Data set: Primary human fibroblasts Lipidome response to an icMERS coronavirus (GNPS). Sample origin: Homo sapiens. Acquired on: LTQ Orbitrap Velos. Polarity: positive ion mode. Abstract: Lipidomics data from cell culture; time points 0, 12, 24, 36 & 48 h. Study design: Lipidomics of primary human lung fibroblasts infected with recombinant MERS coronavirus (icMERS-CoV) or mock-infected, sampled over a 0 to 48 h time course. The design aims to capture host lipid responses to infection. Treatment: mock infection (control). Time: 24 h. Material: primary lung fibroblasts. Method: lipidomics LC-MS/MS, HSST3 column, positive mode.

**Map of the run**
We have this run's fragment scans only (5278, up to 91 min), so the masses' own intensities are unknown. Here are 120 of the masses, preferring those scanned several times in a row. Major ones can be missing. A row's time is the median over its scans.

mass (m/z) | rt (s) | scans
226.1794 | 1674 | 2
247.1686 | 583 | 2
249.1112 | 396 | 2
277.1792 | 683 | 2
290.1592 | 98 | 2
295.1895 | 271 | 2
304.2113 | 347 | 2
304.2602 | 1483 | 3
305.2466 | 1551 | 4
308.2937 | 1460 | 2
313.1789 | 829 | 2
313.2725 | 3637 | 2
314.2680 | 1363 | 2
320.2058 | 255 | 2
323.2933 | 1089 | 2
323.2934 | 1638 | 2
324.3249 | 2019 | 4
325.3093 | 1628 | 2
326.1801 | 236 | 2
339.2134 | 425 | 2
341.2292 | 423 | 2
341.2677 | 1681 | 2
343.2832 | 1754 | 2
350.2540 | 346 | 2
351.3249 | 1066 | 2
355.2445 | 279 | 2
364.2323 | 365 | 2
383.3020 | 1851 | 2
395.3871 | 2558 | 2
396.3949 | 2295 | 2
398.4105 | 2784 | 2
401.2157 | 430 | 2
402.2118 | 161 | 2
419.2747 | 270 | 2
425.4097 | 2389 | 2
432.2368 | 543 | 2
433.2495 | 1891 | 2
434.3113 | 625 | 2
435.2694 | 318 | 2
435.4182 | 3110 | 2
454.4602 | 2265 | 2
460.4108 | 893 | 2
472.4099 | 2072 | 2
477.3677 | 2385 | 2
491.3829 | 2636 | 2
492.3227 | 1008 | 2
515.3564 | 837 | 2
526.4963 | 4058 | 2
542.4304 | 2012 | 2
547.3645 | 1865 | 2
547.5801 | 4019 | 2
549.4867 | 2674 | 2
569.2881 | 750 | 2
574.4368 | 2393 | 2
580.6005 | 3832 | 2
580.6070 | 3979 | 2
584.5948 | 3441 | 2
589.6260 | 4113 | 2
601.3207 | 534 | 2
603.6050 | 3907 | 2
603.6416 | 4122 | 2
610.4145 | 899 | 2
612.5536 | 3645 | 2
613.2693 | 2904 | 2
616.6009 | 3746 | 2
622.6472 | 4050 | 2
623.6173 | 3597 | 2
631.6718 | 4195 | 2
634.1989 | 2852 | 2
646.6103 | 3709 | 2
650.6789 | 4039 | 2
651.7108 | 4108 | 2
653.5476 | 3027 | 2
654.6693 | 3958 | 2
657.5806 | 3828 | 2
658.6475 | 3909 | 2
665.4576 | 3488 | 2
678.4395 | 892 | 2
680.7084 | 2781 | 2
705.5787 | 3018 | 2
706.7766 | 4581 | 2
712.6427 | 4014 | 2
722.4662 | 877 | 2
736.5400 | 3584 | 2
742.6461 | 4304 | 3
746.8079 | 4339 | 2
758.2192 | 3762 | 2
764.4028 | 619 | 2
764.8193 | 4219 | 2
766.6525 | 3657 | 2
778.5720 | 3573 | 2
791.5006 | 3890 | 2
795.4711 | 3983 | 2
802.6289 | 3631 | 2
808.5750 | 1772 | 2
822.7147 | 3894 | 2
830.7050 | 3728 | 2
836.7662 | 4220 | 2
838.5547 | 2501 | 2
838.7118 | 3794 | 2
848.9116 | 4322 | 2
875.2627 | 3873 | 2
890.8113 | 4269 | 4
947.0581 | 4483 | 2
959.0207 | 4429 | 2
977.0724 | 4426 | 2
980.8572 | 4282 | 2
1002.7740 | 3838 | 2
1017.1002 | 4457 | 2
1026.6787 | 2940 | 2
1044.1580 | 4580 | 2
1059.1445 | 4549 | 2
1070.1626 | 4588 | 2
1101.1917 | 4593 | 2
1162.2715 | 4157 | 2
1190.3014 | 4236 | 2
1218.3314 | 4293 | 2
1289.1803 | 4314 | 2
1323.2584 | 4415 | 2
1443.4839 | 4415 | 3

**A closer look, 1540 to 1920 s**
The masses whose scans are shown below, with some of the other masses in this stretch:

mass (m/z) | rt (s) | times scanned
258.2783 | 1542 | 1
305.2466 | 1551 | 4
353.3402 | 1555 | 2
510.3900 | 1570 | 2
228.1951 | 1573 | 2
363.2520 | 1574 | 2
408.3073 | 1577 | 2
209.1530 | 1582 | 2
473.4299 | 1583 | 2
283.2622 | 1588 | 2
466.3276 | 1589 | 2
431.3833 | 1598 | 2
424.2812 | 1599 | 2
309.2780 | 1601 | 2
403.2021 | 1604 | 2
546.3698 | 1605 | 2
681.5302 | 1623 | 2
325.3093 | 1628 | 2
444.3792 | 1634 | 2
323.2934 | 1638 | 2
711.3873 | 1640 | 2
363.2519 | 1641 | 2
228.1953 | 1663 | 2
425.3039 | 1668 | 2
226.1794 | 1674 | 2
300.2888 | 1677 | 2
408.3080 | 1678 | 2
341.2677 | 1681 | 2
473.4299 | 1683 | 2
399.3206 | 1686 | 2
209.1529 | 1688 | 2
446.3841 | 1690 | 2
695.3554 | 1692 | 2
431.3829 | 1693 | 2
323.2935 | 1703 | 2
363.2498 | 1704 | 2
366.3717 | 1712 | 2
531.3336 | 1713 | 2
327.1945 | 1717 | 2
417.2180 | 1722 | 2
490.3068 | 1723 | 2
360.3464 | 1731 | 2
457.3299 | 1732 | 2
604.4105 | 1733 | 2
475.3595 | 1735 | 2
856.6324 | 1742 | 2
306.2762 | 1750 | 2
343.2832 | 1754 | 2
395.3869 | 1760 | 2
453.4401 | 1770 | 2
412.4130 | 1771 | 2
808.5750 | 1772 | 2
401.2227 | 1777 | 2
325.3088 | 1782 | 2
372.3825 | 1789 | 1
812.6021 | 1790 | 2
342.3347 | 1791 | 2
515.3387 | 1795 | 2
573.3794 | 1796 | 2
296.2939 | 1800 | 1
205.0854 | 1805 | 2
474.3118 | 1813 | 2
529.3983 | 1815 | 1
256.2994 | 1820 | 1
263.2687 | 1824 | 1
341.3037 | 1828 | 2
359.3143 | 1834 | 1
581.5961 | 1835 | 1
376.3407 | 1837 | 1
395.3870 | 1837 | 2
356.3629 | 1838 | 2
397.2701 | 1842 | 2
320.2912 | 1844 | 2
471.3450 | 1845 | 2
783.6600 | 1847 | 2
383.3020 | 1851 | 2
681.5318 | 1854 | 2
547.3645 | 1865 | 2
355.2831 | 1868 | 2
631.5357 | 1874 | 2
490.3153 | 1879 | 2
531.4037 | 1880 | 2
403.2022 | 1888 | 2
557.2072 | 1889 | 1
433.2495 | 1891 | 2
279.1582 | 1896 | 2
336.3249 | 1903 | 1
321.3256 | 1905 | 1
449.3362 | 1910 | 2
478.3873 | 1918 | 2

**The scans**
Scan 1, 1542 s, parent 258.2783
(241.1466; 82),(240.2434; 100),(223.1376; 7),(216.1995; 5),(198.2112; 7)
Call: Ion formula probably C16H36NO+.

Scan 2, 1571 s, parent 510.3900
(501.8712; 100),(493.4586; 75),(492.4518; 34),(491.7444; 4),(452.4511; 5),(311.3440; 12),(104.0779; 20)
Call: Ion formula probably C26H57NO6P+. Much of the strong signal is not assigned to this ion.

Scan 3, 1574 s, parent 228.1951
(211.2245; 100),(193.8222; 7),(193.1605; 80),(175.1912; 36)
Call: Composition C13H26NO2+; not identified further. This scan alone may not settle the call. Much of the strong signal is not assigned to this ion.

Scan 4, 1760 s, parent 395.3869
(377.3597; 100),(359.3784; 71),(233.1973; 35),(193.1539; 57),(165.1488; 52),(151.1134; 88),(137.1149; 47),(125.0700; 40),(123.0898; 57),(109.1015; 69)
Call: Composition C26H51O2+; not identified further. This scan alone may not settle the call. Much of the strong signal is not assigned to this ion.

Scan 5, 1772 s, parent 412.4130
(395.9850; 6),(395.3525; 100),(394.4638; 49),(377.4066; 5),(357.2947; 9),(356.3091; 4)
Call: Ion formula probably C26H54NO2+. Much of the strong signal is not assigned to this ion.

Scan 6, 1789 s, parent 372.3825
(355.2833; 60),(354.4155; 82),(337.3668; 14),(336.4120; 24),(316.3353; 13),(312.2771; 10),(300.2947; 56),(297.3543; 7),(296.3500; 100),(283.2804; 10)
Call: Ion formula probably C23H50NO2+. This scan alone may not settle the call.

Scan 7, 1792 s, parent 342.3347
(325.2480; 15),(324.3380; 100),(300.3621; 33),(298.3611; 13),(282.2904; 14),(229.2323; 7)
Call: Ion formula probably C21H44NO2+. Much of the strong signal is not assigned to this ion.

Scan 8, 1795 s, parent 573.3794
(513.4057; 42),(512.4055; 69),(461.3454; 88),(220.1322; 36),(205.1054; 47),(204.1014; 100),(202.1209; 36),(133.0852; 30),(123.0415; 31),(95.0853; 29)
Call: Small ions: 95.0853 C7H11+.

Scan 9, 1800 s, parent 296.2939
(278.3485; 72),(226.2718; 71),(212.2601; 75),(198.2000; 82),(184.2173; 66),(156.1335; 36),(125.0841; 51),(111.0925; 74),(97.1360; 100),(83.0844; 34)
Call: Ion formula probably C19H38NO+. This scan alone may not settle the call. Much of the strong signal is not assigned to this ion.

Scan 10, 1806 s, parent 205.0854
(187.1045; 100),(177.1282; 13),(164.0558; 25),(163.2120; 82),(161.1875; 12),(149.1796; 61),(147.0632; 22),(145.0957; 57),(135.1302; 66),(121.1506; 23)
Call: Composition C12H13O3+; not identified further. This scan alone may not settle the call. Much of the strong signal is not assigned to this ion.

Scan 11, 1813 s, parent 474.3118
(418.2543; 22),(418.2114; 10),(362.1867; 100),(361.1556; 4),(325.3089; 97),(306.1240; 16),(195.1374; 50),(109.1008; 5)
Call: Candidate ion formulas, none certain: C28H45NO3P+ 0.12.

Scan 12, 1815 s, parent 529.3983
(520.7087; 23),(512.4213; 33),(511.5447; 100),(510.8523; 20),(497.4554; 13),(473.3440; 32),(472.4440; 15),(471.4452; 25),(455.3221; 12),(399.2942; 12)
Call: Composition C32H53N2O4+; not identified further. Another ion of the same compound would help confirm this. Much of the strong signal is not assigned to this ion.

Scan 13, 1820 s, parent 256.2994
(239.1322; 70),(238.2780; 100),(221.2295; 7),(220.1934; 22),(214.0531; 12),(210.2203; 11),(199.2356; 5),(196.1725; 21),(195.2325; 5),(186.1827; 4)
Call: Ion formula probably C17H38N+. Much of the strong signal is not assigned to this ion.

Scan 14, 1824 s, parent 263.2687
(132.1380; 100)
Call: Ion formula probably C14H35N2O2+.
Peak formulas, by exact mass:
132.1380 C7H18NO+ loss of C7H17NO

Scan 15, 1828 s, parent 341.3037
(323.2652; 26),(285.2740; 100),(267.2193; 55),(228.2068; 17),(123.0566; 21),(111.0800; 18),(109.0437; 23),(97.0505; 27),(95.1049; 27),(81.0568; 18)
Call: Composition C21H41O3+; not identified further. This scan alone may not settle the call. Much of the strong signal is not assigned to this ion.

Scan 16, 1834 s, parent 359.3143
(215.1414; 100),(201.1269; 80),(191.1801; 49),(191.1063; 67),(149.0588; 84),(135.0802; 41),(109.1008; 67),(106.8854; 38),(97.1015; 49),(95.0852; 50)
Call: Ion formula probably C21H43O4+.

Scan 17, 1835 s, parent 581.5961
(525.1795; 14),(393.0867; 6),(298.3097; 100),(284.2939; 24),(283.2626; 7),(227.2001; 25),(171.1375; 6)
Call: Candidate ion formulas, none certain: C37H77N2O2+ 0.45.

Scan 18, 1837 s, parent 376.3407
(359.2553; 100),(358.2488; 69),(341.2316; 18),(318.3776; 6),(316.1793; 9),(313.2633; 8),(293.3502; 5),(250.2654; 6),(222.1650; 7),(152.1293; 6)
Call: Ion formula probably C21H46NO4+. Another ion of the same compound would help confirm this. Much of the strong signal is not assigned to this ion.

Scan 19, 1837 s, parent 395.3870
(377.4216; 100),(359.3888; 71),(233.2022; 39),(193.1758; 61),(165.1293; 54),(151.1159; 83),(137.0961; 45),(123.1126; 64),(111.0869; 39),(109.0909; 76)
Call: Composition C26H51O2+; not identified further. This scan alone may not settle the call. Much of the strong signal is not assigned to this ion.

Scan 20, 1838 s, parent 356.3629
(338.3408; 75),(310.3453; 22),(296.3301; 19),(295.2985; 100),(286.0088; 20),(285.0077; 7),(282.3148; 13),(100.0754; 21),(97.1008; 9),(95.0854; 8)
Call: Small ions: 97.1008 C7H13+, 95.0854 C7H11+.

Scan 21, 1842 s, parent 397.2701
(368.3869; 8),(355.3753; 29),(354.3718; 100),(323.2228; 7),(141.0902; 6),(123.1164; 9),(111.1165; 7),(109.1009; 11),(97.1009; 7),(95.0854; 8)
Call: Small ions: 123.1164 C9H15+, 111.1165 C8H15+, 109.1009 C8H13+, 97.1009 C7H13+, 95.0854 C7H11+.

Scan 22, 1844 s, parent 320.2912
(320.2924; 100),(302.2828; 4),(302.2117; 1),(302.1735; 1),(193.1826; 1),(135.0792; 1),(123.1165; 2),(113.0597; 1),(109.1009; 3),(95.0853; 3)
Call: Small ions: 113.0597 C6H9O2+, 109.1009 C8H13+, 95.0853 C7H11+.

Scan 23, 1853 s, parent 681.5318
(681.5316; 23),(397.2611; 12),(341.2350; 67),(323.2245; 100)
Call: Candidate ion formulas, none certain: C37H79O6P2+ 0.59. If right, neutral C37H78O6P2, [M+H]+. Assuming C37H79O6P2+: peaks explained: 397.2611 C19H43O4P2+, 341.2350 C16H39O3P2+.

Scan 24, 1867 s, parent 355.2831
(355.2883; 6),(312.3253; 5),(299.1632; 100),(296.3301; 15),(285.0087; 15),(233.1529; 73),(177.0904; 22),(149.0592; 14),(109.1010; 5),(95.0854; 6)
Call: Small ions: 109.1010 C8H13+, 95.0854 C7H11+.

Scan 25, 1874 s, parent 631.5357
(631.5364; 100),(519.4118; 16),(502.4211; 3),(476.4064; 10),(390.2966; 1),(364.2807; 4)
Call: Reads as inorganic or metal-containing ion. This scan alone may not settle the call.

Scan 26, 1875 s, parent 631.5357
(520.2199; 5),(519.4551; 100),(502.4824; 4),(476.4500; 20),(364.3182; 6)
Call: Reads as inorganic or metal-containing ion. This scan alone may not settle the call.

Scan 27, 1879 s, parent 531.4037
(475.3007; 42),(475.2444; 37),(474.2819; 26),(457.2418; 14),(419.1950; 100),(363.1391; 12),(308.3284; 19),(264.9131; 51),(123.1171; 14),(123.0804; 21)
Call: Small ions: 123.1171 C9H15+, 123.0804 C8H11O+.

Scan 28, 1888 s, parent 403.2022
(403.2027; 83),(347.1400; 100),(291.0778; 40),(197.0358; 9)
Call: Ion formula probably C23H32O4P+.
Structure candidates for C23H31O4P [M+H]+, most likely first:
16% Cc1cc2c(c(C(C)(C)C)c1)OP(=O)(O)Oc1c(cc(C)cc1C(C)(C)C)C2
84% something else
Peak formulas, by exact mass:
197.0358 C9H10O3P+
291.0778 C15H16O4P+ loss of C8H16
347.1400 C19H24O4P+ loss of C4H8
403.2027 precursor

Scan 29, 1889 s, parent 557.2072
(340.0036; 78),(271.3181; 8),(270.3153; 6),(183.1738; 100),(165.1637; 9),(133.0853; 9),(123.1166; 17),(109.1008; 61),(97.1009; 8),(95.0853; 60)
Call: Small ions: 165.1637 C12H21+, 123.1166 C9H15+, 109.1008 C8H13+, 97.1009 C7H13+, 95.0853 C7H11+.

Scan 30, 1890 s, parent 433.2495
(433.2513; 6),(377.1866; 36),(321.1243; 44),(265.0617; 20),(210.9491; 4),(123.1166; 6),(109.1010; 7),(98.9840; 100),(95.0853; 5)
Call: Losses from the precursor: C4H8 to 377.1866. Small ions: 123.1166 C9H15+, 109.1010 C8H13+.

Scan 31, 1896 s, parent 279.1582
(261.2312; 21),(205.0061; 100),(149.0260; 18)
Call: Composition C16H23O4+; not identified further. This scan alone may not settle the call. Much of the strong signal is not assigned to this ion.

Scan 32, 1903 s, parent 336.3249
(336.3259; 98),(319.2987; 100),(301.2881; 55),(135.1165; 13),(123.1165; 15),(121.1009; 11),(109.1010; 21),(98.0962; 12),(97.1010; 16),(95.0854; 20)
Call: Tentatively the lipid FA 22:2 amide (C22H41NO, [M+H]+).
Peak formulas, by exact mass:
95.0854 C7H11+
97.1010 C7H13+
98.0962 C6H12N+
109.1010 C8H13+
121.1009 C9H13+
123.1165 C9H15+
135.1165 C10H15+
301.2881 C22H37+ loss of H2O + NH3
319.2987 C22H39O+ loss of NH3
336.3259 precursor

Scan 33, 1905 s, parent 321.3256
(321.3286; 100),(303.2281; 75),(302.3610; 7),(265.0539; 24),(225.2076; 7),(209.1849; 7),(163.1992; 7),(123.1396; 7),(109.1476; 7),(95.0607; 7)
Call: Small ions: 95.0607 C5H7N2+.

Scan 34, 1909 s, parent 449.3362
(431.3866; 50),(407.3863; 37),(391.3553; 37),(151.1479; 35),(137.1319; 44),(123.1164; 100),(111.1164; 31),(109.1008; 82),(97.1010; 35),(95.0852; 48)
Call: Small ions: 151.1479 C11H19+, 137.1319 C10H17+, 123.1164 C9H15+, 111.1164 C8H15+, 109.1008 C8H13+, 97.1010 C7H13+, 95.0852 C7H11+.

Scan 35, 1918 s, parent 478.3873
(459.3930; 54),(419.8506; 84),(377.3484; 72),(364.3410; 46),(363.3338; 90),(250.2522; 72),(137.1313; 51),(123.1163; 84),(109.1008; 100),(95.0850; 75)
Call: Ion formula probably C29H52NO4+.

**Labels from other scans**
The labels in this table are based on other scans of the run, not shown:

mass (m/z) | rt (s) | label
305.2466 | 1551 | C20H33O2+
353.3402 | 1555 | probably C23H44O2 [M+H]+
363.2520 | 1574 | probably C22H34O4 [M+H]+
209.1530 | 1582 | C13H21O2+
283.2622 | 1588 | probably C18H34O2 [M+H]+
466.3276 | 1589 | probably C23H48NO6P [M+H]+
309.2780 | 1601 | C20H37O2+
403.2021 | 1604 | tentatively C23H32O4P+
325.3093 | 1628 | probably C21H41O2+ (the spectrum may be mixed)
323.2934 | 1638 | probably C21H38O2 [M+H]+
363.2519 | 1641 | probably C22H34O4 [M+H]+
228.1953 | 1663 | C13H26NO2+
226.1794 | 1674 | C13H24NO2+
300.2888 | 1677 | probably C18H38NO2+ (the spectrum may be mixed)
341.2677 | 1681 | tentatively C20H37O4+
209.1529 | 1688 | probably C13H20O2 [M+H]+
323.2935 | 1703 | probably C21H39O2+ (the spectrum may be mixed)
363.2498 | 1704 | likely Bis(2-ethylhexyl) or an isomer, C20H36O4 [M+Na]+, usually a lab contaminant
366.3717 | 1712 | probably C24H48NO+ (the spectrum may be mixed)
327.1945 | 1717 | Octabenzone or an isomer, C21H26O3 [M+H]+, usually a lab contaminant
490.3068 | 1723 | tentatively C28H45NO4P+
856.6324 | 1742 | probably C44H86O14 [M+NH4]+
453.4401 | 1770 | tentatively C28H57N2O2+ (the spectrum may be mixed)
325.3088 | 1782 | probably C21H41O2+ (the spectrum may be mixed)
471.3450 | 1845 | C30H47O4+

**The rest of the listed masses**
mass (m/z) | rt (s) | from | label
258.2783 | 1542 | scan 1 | tentatively C16H36NO+
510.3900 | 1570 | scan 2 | tentatively C26H57NO6P+ (the spectrum may be mixed)
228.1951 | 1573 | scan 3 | probably C13H26NO2+ (the spectrum may be mixed)
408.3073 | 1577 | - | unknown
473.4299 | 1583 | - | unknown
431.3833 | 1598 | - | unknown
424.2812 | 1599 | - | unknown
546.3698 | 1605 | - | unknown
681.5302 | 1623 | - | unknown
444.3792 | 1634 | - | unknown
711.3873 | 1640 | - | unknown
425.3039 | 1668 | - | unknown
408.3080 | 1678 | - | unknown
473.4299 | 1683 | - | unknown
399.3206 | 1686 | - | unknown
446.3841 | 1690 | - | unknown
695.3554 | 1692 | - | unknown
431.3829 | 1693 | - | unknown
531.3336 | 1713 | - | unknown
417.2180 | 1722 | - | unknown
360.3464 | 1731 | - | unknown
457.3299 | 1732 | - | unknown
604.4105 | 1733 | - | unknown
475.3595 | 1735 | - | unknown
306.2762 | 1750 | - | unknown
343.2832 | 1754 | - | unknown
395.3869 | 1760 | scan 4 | probably C26H51O2+ (the spectrum may be mixed)
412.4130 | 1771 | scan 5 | tentatively C26H54NO2+ (the spectrum may be mixed)
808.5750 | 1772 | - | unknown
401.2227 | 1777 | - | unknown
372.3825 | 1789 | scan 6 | tentatively C23H50NO2+
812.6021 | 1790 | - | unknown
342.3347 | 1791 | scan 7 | tentatively C21H44NO2+ (the spectrum may be mixed)
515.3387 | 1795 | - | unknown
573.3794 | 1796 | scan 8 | unknown
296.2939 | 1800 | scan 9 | tentatively C19H38NO+ (the spectrum may be mixed)
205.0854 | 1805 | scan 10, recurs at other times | probably C12H13O3+ (the spectrum may be mixed) (perhaps background, or a peak's tail)
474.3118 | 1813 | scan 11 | unknown
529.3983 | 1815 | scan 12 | probably C32H53N2O4+ (the spectrum may be mixed)
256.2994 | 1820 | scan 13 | tentatively C17H38N+ (the spectrum may be mixed)
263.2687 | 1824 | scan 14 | tentatively C14H35N2O2+
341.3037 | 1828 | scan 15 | probably C21H41O3+ (the spectrum may be mixed)
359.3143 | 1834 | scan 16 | tentatively C21H43O4+
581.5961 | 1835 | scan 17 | unknown
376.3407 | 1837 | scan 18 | tentatively C21H46NO4+ (the spectrum may be mixed)
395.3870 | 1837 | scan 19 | probably C26H51O2+ (the spectrum may be mixed)
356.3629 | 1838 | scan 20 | unknown
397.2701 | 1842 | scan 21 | unknown
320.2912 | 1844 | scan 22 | unknown
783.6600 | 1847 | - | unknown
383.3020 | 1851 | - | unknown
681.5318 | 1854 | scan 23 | unknown
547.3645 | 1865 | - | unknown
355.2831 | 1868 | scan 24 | unknown
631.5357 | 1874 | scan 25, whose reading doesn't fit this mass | unknown
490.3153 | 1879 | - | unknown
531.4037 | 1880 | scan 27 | unknown
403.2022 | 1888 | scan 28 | tentatively C23H32O4P+
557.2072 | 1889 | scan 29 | unknown
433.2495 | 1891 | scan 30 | unknown
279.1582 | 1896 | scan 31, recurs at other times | probably C16H23O4+ (the spectrum may be mixed) (perhaps background, or a peak's tail)
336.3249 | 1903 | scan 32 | tentatively FA 22:2 amide, C22H41NO [M+H]+, usually a lab contaminant
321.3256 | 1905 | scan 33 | unknown
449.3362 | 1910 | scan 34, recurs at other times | unknown (perhaps background, or a peak's tail)
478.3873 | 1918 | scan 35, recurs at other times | tentatively C29H52NO4+ (perhaps background, or a peak's tail)